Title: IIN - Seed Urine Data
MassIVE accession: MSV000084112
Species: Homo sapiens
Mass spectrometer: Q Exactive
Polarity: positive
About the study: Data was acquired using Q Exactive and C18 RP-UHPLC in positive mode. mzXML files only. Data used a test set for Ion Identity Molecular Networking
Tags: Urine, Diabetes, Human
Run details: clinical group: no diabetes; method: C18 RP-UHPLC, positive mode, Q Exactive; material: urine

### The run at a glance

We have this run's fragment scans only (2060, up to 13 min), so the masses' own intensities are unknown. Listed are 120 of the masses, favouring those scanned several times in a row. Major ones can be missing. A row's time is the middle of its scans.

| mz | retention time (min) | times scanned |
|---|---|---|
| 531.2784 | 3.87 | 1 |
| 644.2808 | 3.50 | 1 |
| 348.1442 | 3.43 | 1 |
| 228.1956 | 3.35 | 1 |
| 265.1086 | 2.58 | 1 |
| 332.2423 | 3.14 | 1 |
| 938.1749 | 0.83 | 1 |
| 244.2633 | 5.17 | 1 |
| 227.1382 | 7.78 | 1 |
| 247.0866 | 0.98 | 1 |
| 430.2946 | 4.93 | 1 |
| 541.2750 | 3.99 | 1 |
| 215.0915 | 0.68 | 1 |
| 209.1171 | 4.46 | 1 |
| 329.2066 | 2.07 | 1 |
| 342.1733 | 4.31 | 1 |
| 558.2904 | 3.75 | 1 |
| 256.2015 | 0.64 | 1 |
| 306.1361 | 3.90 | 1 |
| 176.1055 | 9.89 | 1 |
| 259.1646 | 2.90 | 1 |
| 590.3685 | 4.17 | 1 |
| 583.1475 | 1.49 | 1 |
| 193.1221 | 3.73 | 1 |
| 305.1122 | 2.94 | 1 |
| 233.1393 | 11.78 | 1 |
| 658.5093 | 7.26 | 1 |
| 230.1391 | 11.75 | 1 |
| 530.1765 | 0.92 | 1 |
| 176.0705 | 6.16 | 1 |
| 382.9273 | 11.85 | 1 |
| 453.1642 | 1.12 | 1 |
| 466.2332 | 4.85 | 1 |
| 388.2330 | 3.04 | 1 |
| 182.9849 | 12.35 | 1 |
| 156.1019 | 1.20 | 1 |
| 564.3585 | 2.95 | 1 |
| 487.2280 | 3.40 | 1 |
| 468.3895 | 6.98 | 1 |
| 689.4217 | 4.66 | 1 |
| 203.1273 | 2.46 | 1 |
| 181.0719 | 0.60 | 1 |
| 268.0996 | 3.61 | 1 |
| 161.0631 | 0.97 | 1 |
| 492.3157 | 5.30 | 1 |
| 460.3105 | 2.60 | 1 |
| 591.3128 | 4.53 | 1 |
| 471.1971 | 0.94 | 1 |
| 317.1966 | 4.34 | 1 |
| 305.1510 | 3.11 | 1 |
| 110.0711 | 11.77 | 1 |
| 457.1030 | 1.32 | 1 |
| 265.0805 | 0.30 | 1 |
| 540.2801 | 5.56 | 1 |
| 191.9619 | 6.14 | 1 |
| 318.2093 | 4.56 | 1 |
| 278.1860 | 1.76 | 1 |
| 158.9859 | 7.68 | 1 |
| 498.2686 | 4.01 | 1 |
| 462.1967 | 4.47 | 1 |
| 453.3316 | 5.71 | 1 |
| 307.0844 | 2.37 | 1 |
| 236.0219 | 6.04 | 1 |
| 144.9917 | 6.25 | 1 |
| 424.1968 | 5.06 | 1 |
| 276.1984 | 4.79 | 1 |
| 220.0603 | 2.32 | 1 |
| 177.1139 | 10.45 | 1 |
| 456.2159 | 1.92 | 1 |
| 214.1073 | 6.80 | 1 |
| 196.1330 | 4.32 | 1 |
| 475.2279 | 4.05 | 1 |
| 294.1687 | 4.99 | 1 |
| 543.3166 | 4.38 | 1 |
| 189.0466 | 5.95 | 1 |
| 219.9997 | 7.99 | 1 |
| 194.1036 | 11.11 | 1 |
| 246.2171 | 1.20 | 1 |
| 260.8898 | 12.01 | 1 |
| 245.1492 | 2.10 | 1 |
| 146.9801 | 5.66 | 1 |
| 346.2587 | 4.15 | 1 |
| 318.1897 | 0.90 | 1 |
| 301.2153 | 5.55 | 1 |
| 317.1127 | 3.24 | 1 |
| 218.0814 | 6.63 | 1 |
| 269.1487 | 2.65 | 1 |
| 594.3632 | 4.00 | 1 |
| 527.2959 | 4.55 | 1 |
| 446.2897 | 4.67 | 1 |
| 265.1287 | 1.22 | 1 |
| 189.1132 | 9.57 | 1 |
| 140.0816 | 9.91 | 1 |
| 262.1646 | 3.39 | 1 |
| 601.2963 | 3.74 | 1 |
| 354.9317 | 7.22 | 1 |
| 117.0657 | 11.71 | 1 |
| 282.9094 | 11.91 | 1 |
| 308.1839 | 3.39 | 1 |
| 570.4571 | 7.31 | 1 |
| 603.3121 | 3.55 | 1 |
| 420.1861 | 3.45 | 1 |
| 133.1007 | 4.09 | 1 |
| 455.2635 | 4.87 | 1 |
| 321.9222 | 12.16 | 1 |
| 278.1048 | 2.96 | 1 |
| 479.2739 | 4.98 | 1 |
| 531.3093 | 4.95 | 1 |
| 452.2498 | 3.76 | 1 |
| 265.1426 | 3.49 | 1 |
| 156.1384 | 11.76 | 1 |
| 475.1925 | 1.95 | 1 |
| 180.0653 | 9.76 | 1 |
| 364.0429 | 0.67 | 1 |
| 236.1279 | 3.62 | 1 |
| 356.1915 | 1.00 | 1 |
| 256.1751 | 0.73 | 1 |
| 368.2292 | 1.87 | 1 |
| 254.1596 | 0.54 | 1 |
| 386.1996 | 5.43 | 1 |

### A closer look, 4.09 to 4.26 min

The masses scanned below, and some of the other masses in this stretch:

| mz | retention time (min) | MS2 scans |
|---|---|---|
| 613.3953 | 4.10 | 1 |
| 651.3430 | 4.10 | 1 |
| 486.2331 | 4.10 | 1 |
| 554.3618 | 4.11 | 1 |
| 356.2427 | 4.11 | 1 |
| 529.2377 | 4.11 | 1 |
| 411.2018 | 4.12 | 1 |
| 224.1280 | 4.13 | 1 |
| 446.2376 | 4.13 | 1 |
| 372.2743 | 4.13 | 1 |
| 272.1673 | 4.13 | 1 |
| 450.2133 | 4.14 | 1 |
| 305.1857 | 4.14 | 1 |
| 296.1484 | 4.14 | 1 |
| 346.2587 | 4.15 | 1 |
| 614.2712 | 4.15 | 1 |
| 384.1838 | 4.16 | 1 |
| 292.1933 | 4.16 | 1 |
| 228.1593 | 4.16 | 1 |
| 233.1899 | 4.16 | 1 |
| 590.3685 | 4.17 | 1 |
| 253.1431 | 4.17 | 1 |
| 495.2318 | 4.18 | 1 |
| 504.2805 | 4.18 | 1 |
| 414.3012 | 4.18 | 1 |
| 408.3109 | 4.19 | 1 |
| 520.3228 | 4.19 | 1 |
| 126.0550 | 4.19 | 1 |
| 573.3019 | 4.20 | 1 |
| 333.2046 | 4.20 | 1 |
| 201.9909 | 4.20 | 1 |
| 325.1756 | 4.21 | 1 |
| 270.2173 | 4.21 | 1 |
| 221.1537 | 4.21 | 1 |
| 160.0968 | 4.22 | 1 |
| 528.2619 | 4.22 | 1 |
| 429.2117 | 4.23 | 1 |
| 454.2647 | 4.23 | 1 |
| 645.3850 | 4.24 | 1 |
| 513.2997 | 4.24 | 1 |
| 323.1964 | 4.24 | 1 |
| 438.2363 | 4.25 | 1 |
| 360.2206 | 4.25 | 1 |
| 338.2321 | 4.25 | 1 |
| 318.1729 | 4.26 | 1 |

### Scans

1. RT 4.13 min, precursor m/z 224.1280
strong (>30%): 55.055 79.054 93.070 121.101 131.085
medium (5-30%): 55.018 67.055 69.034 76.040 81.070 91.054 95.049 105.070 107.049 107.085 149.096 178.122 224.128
Composition C12H18NO3+; not identified further.
Assigned peaks: 55.018 = C3H3O+ | 55.055 = C4H7+ | 67.055 = C5H7+ | 69.034 = C4H5O+ | 76.040 = C2H6NO2+ | 79.054 = C6H7+ | 81.070 = C6H9+ | 91.054 = C7H7+ | 93.070 = C7H9+ | 95.049 = C6H7O+ | 105.070 = C8H9+ | 107.049 = C7H7O+ | 107.085 = C8H11+ | 121.101 = C9H13+ | 131.085 = C10H11+ | 149.096 = C10H13O+ | 178.122 = C11H16NO+ | 224.128 = precursor

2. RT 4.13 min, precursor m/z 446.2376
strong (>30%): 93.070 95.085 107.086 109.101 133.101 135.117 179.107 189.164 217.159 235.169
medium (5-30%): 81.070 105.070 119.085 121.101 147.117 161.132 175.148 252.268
Likely formula C21H32O9 ([M+NH4]+, ion C21H36NO9+). Class: Prenol lipids.
Assigned peaks: 81.070 = C6H9+ | 93.070 = C7H9+ | 95.085 = C7H11+ | 105.070 = C8H9+ | 107.086 = C8H11+ | 109.101 = C8H13+ | 119.085 = C9H11+ | 121.101 = C9H13+ | 133.101 = C10H13+ | 135.117 = C10H15+ | 147.117 = C11H15+ | 161.132 = C12H17+ | 175.148 = C13H19+ | 179.107 = C11H15O2+ | 189.164 = C14H21+ | 217.159 = C15H21O+ | 235.169 = C15H23O2+ | 252.268 = C17H34N+

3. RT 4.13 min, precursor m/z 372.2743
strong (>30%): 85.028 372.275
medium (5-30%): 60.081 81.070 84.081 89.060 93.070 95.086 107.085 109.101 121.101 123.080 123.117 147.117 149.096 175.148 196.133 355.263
Level 3: CAR 13:1;O | C20H37NO5 | [M+H]+.
Assigned peaks: 60.081 = C3H10N+ | 81.070 = C6H9+ | 84.081 = C5H10N+ | 85.028 = C4H5O2+ | 93.070 = C7H9+ | 95.086 = C7H11+ | 107.085 = C8H11+ | 109.101 = C8H13+ | 121.101 = C9H13+ | 123.080 = C8H11O+ | 123.117 = C9H15+ | 147.117 = C11H15+ | 149.096 = C10H13O+ | 175.148 = C13H19+ | 196.133 = C11H18NO2+ | 372.275 = precursor

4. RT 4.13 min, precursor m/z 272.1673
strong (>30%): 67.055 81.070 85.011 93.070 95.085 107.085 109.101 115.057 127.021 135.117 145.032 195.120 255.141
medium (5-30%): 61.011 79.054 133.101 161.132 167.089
Composition C14H26NO2S+; not identified further.
Assigned peaks: 61.011 = C2H5S+ | 67.055 = C5H7+ | 79.054 = C6H7+ | 81.070 = C6H9+ | 85.011 = C4H5S+ | 93.070 = C7H9+ | 95.085 = C7H11+ | 107.085 = C8H11+ | 109.101 = C8H13+ | 115.057 = C6H11S+ | 127.021 = C6H7OS+ | 133.101 = C10H13+ | 135.117 = C10H15+ | 145.032 = C6H9O2S+ | 161.132 = C12H17+ | 167.089 = C10H15S+ | 195.120 = C12H19S+ | 255.141 = C14H23O2S+

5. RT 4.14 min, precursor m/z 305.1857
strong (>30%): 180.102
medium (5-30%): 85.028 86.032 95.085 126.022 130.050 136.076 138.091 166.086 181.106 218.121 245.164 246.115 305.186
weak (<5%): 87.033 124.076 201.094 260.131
Tentative composition C17H25N2O3+.
Assigned peaks: 85.028 = C4H5O2+ | 95.085 = C7H11+ | 130.050 = C5H8NO3+ | 136.076 = C8H10NO+ | 138.091 = C8H12NO+ | 166.086 = C9H12NO2+ | 180.102 = C10H14NO2+ | 245.164 = C15H21N2O+ | 305.186 = precursor

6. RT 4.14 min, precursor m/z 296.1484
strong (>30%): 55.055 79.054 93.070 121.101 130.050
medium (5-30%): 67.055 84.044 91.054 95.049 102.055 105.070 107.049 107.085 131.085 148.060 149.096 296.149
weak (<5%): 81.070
Likely formula C15H21NO5 ([M+H]+, ion C15H22NO5+).
Assigned peaks: 55.055 = C4H7+ | 67.055 = C5H7+ | 79.054 = C6H7+ | 81.070 = C6H9+ | 84.044 = C4H6NO+ | 91.054 = C7H7+ | 93.070 = C7H9+ | 95.049 = C6H7O+ | 102.055 = C4H8NO2+ | 105.070 = C8H9+ | 107.049 = C7H7O+ | 107.085 = C8H11+ | 121.101 = C9H13+ | 130.050 = C5H8NO3+ | 131.085 = C10H11+ | 148.060 = C5H10NO4+ | 149.096 = C10H13O+ | 296.149 = precursor

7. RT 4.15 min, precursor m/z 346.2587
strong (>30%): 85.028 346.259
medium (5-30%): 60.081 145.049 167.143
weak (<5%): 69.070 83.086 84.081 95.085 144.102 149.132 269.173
CAR 11:0;O, C18H35NO5, [M+H]+; acylcarnitine by its class-specific fragments.
Assigned peaks: 60.081 = C3H10N+ | 85.028 = C4H5O2+ | 145.049 = C6H9O4+ | 149.132 = C11H17+ | 167.143 = C11H19O+ | 269.173 = C15H25O4+ | 346.259 = precursor

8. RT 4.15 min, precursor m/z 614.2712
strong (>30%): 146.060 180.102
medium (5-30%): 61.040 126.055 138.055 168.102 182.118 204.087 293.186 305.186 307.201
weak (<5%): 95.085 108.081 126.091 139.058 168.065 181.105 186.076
Low-mass fragments fit 138.055 C7H8NO2+, 126.055 C6H8NO2+. No confident formula. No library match.

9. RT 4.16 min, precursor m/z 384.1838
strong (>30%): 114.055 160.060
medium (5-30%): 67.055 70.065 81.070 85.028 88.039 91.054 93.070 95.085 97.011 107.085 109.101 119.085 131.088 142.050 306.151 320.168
Tentative composition C19H30NO5S+. This ion alone may not settle the call.
Assigned peaks: 67.055 = C5H7+ | 70.065 = C4H8N+ | 81.070 = C6H9+ | 85.028 = C4H5O2+ | 88.039 = C3H6NO2+ | 91.054 = C7H7+ | 93.070 = C7H9+ | 95.085 = C7H11+ | 97.011 = C5H5S+ | 107.085 = C8H11+ | 109.101 = C8H13+ | 114.055 = C5H8NO2+ | 119.085 = C9H11+ | 131.088 = C7H15S+ | 142.050 = C6H8NO3+ | 160.060 = C6H10NO4+ | 306.151 = C17H24NO2S+ | 320.168 = C18H26NO2S+

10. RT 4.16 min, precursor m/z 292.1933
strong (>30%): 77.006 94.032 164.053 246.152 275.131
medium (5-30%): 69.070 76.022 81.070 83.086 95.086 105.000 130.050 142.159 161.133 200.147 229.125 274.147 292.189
Likely formula C14H29NO3S ([M+H]+, ion C14H30NO3S+).
Assigned peaks: 69.070 = C5H9+ | 76.022 = C2H6NS+ | 77.006 = C2H5OS+ | 81.070 = C6H9+ | 83.086 = C6H11+ | 94.032 = C2H8NOS+ | 95.086 = C7H11+ | 105.000 = C3H5O2S+ | 130.050 = C5H8NO3+ | 142.159 = C9H20N+ | 161.133 = C12H17+ | 200.147 = C11H22NS+ | 229.125 = C12H21O2S+ | 246.152 = C12H24NO2S+

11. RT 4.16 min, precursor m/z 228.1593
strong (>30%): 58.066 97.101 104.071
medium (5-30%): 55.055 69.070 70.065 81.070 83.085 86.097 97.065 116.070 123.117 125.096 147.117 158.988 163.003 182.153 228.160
Likely formula C12H21NO3 ([M+H]+, ion C12H22NO3+).
Assigned peaks: 55.055 = C4H7+ | 58.066 = C3H8N+ | 69.070 = C5H9+ | 70.065 = C4H8N+ | 81.070 = C6H9+ | 83.085 = C6H11+ | 86.097 = C5H12N+ | 97.065 = C6H9O+ | 97.101 = C7H13+ | 104.071 = C4H10NO2+ | 116.070 = C5H10NO2+ | 123.117 = C9H15+ | 125.096 = C8H13O+ | 147.117 = C11H15+ | 182.153 = C11H20NO+ | 228.160 = precursor

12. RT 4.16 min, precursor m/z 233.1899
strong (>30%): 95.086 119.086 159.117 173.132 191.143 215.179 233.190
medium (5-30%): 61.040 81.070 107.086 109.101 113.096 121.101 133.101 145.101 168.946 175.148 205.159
Composition C16H25O+; not identified further.
Assigned peaks: 81.070 = C6H9+ | 95.086 = C7H11+ | 107.086 = C8H11+ | 109.101 = C8H13+ | 113.096 = C7H13O+ | 119.086 = C9H11+ | 121.101 = C9H13+ | 133.101 = C10H13+ | 145.101 = C11H13+ | 159.117 = C12H15+ | 173.132 = C13H17+ | 175.148 = C13H19+ | 191.143 = C13H19O+ | 205.159 = C14H21O+ | 215.179 = C16H23+ | 233.190 = precursor

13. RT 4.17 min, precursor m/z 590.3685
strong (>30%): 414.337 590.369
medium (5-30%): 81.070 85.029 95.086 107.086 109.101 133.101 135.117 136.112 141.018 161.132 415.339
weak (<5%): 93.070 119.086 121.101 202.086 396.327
Likely formula C33H51NO8 ([M+H]+, ion C33H52NO8+). Class: Steroids and steroid derivatives.
Assigned peaks: 81.070 = C6H9+ | 85.029 = C4H5O2+ | 93.070 = C7H9+ | 95.086 = C7H11+ | 107.086 = C8H11+ | 109.101 = C8H13+ | 119.086 = C9H11+ | 121.101 = C9H13+ | 133.101 = C10H13+ | 135.117 = C10H15+ | 136.112 = C9H14N+ | 141.018 = C6H5O4+ | 161.132 = C12H17+ | 202.086 = C12H12NO2+ | 396.327 = C27H42NO+ | 414.337 = C27H44NO2+ | 590.369 = precursor

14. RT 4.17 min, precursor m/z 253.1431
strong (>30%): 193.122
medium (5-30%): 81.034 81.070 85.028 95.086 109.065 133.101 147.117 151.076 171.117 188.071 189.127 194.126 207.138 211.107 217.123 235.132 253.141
Likely formula C14H20O4 ([M+H]+, ion C14H21O4+).
Assigned peaks: 81.034 = C5H5O+ | 81.070 = C6H9+ | 85.028 = C4H5O2+ | 95.086 = C7H11+ | 109.065 = C7H9O+ | 133.101 = C10H13+ | 147.117 = C11H15+ | 151.076 = C9H11O2+ | 171.117 = C13H15+ | 189.127 = C13H17O+ | 193.122 = C12H17O2+ | 207.138 = C13H19O2+ | 217.123 = C14H17O2+ | 235.132 = C14H19O3+ | 253.141 = precursor

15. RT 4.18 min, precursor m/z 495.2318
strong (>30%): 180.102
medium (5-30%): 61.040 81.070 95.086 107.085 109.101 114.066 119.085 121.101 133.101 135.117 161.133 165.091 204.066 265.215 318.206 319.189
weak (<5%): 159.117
Low-mass fragments fit 165.091 C10H13O2+, 161.133 C12H17+, 135.117 C10H15+, 133.101 C10H13+, 121.101 C9H13+, 119.085 C9H11+, 109.101 C8H13+, 107.085 C8H11+, 95.086 C7H11+, 81.070 C6H9+. No confident formula. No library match.

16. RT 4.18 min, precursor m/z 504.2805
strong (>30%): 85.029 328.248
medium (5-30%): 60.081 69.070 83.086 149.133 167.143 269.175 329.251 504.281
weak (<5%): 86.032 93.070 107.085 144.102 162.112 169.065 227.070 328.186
Tentative composition C24H42NO10+. A better scan would help confirm this.
Assigned peaks: 60.081 = C3H10N+ | 69.070 = C5H9+ | 83.086 = C6H11+ | 85.029 = C4H5O2+ | 149.133 = C11H17+ | 167.143 = C11H19O+ | 269.175 = C15H25O4+ | 328.248 = C18H34NO4+ | 504.281 = precursor

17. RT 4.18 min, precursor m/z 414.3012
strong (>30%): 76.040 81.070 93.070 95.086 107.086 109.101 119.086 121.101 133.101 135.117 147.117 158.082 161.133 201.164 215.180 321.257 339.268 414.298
C26H43NO5, seen as [M+H-2H2O]+. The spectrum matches Glycoursodeoxycholic acid, CC(CCC(=O)NCC(=O)O)C1CCC2C3C(O)CC4CC(O)CCC4(C)C3CCC12C (MSI level 2). The spectrum does not separate it from glycodeoxycholic acid (CC(CCC(=O)NCC(=O)O)C1CCC2C3CCC4CC(O)CCC4(C)C3CC(O)C12C).
Assigned peaks: 76.040 = C2H6NO2+ | 81.070 = C6H9+ | 93.070 = C7H9+ | 95.086 = C7H11+ | 107.086 = C8H11+ | 109.101 = C8H13+ | 119.086 = C9H11+ | 121.101 = C9H13+ | 133.101 = C10H13+ | 135.117 = C10H15+ | 147.117 = C11H15+ | 158.082 = C7H12NO3+ | 161.133 = C12H17+ | 201.164 = C15H21+ | 215.180 = C16H23+ | 321.257 = C24H33+ | 339.268 = C24H35O+ | 414.298 = precursor

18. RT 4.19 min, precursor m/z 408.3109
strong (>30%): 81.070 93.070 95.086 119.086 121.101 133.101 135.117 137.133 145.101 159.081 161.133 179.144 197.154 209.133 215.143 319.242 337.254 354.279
Composition C24H42NO4+; not identified further. Class: Steroids and steroid derivatives.
Assigned peaks: 81.070 = C6H9+ | 93.070 = C7H9+ | 95.086 = C7H11+ | 119.086 = C9H11+ | 121.101 = C9H13+ | 133.101 = C10H13+ | 135.117 = C10H15+ | 137.133 = C10H17+ | 145.101 = C11H13+ | 159.081 = C11H11O+ | 161.133 = C12H17+ | 179.144 = C12H19O+ | 197.154 = C12H21O2+ | 209.133 = C16H17+ | 215.143 = C15H19O+ | 319.242 = C24H31+ | 337.254 = C24H33O+ | 354.279 = C24H36NO+

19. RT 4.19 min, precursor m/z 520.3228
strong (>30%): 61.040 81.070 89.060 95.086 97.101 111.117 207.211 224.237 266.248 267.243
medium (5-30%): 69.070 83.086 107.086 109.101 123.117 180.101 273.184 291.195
Low-mass fragments fit 123.117 C9H15+, 111.117 C8H15+, 109.101 C8H13+, 107.086 C8H11+, 97.101 C7H13+, 95.086 C7H11+, 89.060 C4H9O2+, 83.086 C6H11+, 81.070 C6H9+, 69.070 C5H9+. Often a marker: 89.060 (polyethylene glycol unit); isomers are possible. No confident formula. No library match.

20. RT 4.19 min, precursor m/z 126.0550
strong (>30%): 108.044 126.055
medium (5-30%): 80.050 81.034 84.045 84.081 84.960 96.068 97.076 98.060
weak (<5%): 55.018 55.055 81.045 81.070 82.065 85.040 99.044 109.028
Likely formula C6H7NO2 ([M+H]+, ion C6H8NO2+).
Assigned peaks: 55.018 = C3H3O+ | 55.055 = C4H7+ | 80.050 = C5H6N+ | 81.034 = C5H5O+ | 82.065 = C5H8N+ | 84.045 = C4H6NO+ | 98.060 = C5H8NO+ | 99.044 = C5H7O2+ | 108.044 = C6H6NO+ | 109.028 = C6H5O2+ | 126.055 = precursor

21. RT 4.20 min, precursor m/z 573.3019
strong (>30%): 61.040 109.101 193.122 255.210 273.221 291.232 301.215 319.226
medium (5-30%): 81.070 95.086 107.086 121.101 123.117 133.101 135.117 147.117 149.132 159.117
Low-mass fragments fit 159.117 C12H15+, 149.132 C11H17+, 147.117 C11H15+, 135.117 C10H15+, 133.101 C10H13+, 123.117 C9H15+, 121.101 C9H13+, 109.101 C8H13+, 107.086 C8H11+, 95.086 C7H11+, 81.070 C6H9+. Ranked ion formulas (unconfirmed): C27H45N2O11+ 0.28. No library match.

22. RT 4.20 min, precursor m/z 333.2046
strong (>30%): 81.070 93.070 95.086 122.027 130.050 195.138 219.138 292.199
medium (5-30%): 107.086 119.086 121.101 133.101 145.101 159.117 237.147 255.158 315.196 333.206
Tentative composition C20H29O4+. A better scan would help confirm this.
Assigned peaks: 81.070 = C6H9+ | 93.070 = C7H9+ | 95.086 = C7H11+ | 107.086 = C8H11+ | 119.086 = C9H11+ | 121.101 = C9H13+ | 133.101 = C10H13+ | 145.101 = C11H13+ | 159.117 = C12H15+ | 195.138 = C12H19O2+ | 219.138 = C14H19O2+ | 237.147 = C14H21O3+ | 255.158 = C14H23O4+ | 315.196 = C20H27O3+ | 333.206 = precursor

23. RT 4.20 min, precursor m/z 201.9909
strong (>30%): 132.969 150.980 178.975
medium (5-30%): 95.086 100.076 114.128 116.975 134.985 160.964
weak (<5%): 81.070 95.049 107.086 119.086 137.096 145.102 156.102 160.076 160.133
Reads as inorganic or metal-containing ion.

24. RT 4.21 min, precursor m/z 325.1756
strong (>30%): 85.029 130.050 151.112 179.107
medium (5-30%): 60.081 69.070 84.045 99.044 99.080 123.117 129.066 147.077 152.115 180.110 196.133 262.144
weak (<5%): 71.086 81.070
Likely formula C16H24N2O5 ([M+H]+, ion C16H25N2O5+).
Assigned peaks: 60.081 = C3H10N+ | 69.070 = C5H9+ | 71.086 = C5H11+ | 81.070 = C6H9+ | 84.045 = C4H6NO+ | 85.029 = C4H5O2+ | 99.044 = C5H7O2+ | 99.080 = C6H11O+ | 123.117 = C9H15+ | 129.066 = C5H9N2O2+ | 130.050 = C5H8NO3+ | 147.077 = C5H11N2O3+ | 151.112 = C10H15O+ | 179.107 = C11H15O2+ | 196.133 = C11H18NO2+ | 262.144 = C15H20NO3+

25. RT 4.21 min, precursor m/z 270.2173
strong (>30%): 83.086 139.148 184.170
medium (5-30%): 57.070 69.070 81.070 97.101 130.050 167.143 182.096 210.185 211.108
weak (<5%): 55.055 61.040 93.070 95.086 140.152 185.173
Low-mass fragments fit 167.143 C11H19O+, 139.148 C10H19+, 97.101 C7H13+, 83.086 C6H11+, 81.070 C6H9+, 69.070 C5H9+, 57.070 C4H9+. Ranked ion formulas (unconfirmed): C14H28N3O2+ 0.45. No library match.

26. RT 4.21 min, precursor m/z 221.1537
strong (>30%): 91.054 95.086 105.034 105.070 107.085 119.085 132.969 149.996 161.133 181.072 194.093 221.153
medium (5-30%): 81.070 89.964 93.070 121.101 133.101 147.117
Likely formula C14H20O2 ([M+H]+, ion C14H21O2+).
Assigned peaks: 81.070 = C6H9+ | 91.054 = C7H7+ | 93.070 = C7H9+ | 95.086 = C7H11+ | 105.034 = C7H5O+ | 105.070 = C8H9+ | 107.085 = C8H11+ | 119.085 = C9H11+ | 121.101 = C9H13+ | 133.101 = C10H13+ | 147.117 = C11H15+ | 161.133 = C12H17+ | 221.153 = precursor

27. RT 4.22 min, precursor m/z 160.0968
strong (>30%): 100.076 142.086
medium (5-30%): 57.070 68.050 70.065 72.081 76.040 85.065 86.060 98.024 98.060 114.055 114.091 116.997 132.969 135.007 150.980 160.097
Likely formula C7H13NO3 ([M+H]+, ion C7H14NO3+).
Assigned peaks: 57.070 = C4H9+ | 68.050 = C4H6N+ | 70.065 = C4H8N+ | 72.081 = C4H10N+ | 76.040 = C2H6NO2+ | 85.065 = C5H9O+ | 86.060 = C4H8NO+ | 98.024 = C4H4NO2+ | 98.060 = C5H8NO+ | 100.076 = C5H10NO+ | 114.055 = C5H8NO2+ | 114.091 = C6H12NO+ | 142.086 = C7H12NO2+ | 160.097 = precursor
Chance of each structure for C7H13NO3 [M+H]+: Gly-C5:0, CCCCC(=O)NCC(=O)O 0.07 | Isovalerylglycine, CC(C)CC(=O)NCC(=O)O 0.04 | 2-methylbutyrylglycine, CCC(C)C(=O)NCC(=O)O 0.03 | something else 0.86

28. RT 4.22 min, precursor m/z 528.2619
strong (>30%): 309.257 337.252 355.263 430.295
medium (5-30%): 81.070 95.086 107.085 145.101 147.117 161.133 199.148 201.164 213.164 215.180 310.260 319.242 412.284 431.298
Likely formula C26H41NO8S ([M+H]+, ion C26H42NO8S+). Class: Steroids and steroid derivatives.
Assigned peaks: 81.070 = C6H9+ | 95.086 = C7H11+ | 107.085 = C8H11+ | 145.101 = C11H13+ | 147.117 = C11H15+ | 161.133 = C12H17+ | 199.148 = C15H19+ | 201.164 = C15H21+ | 213.164 = C16H21+ | 215.180 = C16H23+ | 309.257 = C23H33+ | 319.242 = C24H31+ | 337.252 = C24H33O+ | 355.263 = C24H35O2+ | 430.295 = C26H40NO4+
Chance of each structure for C26H41NO8S [M+H]+: CC(CCC(=O)NCC(=O)O)C1CCC2C3CCC4CC(OS(=O)(=O)O)CCC4(C)C3CC(=O)C12C (in silico) 0.12 | something else 0.88

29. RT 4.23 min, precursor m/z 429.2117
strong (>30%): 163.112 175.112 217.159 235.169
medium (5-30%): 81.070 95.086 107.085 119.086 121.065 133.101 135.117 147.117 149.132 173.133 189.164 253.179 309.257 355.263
Likely formula C21H32O9 ([M+H]+, ion C21H33O9+).
Assigned peaks: 81.070 = C6H9+ | 95.086 = C7H11+ | 107.085 = C8H11+ | 119.086 = C9H11+ | 121.065 = C8H9O+ | 133.101 = C10H13+ | 135.117 = C10H15+ | 147.117 = C11H15+ | 149.132 = C11H17+ | 163.112 = C11H15O+ | 173.133 = C13H17+ | 175.112 = C12H15O+ | 189.164 = C14H21+ | 217.159 = C15H21O+ | 235.169 = C15H23O2+ | 253.179 = C15H25O3+

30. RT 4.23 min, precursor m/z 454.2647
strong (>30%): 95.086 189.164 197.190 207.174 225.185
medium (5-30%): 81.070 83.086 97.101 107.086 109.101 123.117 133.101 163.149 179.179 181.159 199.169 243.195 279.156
Likely formula C20H36O10 ([M+NH4]+, ion C20H40NO10+). Class: Fatty Acyls.
Assigned peaks: 81.070 = C6H9+ | 83.086 = C6H11+ | 95.086 = C7H11+ | 97.101 = C7H13+ | 107.086 = C8H11+ | 109.101 = C8H13+ | 123.117 = C9H15+ | 133.101 = C10H13+ | 163.149 = C12H19+ | 179.179 = C13H23+ | 181.159 = C12H21O+ | 189.164 = C14H21+ | 197.190 = C13H25O+ | 199.169 = C12H23O2+ | 207.174 = C14H23O+ | 225.185 = C14H25O2+ | 243.195 = C14H27O3+

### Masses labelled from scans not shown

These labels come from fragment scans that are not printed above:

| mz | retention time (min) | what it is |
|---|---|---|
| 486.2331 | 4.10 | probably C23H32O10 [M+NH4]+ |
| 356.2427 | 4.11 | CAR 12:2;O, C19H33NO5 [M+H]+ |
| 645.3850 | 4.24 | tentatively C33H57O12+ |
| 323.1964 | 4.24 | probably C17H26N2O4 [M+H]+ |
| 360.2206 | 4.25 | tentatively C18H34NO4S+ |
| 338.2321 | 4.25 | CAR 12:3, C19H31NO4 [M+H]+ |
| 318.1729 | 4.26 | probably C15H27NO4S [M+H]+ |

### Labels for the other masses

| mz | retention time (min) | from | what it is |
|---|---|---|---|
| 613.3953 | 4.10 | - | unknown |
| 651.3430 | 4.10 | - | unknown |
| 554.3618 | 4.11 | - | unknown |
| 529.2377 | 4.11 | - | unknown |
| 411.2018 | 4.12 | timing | probably [M+H-H2O]+ of the molecule that gives 446.2376 (C21H32O9) |
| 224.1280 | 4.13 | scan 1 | C12H18NO3+ |
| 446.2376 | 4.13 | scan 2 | probably C21H32O9 [M+NH4]+ |
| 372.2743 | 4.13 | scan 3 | CAR 13:1;O, C20H37NO5 [M+H]+ |
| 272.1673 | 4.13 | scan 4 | C14H26NO2S+ |
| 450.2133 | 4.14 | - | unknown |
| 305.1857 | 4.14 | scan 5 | tentatively C17H25N2O3+ |
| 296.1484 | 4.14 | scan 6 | probably C15H21NO5 [M+H]+ |
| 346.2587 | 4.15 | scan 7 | CAR 11:0;O, C18H35NO5 [M+H]+ |
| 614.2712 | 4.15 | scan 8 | unknown |
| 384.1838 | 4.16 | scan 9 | tentatively C19H30NO5S+ |
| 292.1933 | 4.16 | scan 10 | probably C14H29NO3S [M+H]+ |
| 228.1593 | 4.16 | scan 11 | probably C12H21NO3 [M+H]+ |
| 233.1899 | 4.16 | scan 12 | C16H25O+ |
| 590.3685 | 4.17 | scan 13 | probably C33H51NO8 [M+H]+ |
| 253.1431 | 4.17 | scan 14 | probably C14H20O4 [M+H]+ |
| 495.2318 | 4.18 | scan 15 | unknown |
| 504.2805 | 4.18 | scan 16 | tentatively C24H42NO10+ |
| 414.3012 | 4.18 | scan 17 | putatively Glycoursodeoxycholic acid or an isomer, C26H43NO5 [M+H-2H2O]+ |
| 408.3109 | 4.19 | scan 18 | C24H42NO4+ |
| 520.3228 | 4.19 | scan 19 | unknown |
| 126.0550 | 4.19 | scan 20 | probably C6H7NO2 [M+H]+ |
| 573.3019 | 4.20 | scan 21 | unknown |
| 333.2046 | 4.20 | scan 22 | tentatively C20H29O4+ |
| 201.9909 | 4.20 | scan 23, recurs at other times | probably an inorganic or metal-containing ion (perhaps background, or a peak's tail) |
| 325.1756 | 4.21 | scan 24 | probably C16H24N2O5 [M+H]+ |
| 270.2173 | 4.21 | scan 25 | unknown |
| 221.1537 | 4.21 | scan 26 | probably C14H20O2 [M+H]+ |
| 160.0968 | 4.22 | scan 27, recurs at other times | probably C7H13NO3 [M+H]+ (perhaps background, or a peak's tail) |
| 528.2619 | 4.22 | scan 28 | probably C26H41NO8S [M+H]+ |
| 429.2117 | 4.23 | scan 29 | probably C21H32O9 [M+H]+ |
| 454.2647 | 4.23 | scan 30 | probably C20H36O10 [M+NH4]+ |
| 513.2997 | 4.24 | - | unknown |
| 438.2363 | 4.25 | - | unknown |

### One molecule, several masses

- At 4.13 min, 2 masses probably come from one molecule, C21H32O9: 446.2376 [M+NH4]+ and 411.2018 [M+H-H2O]+.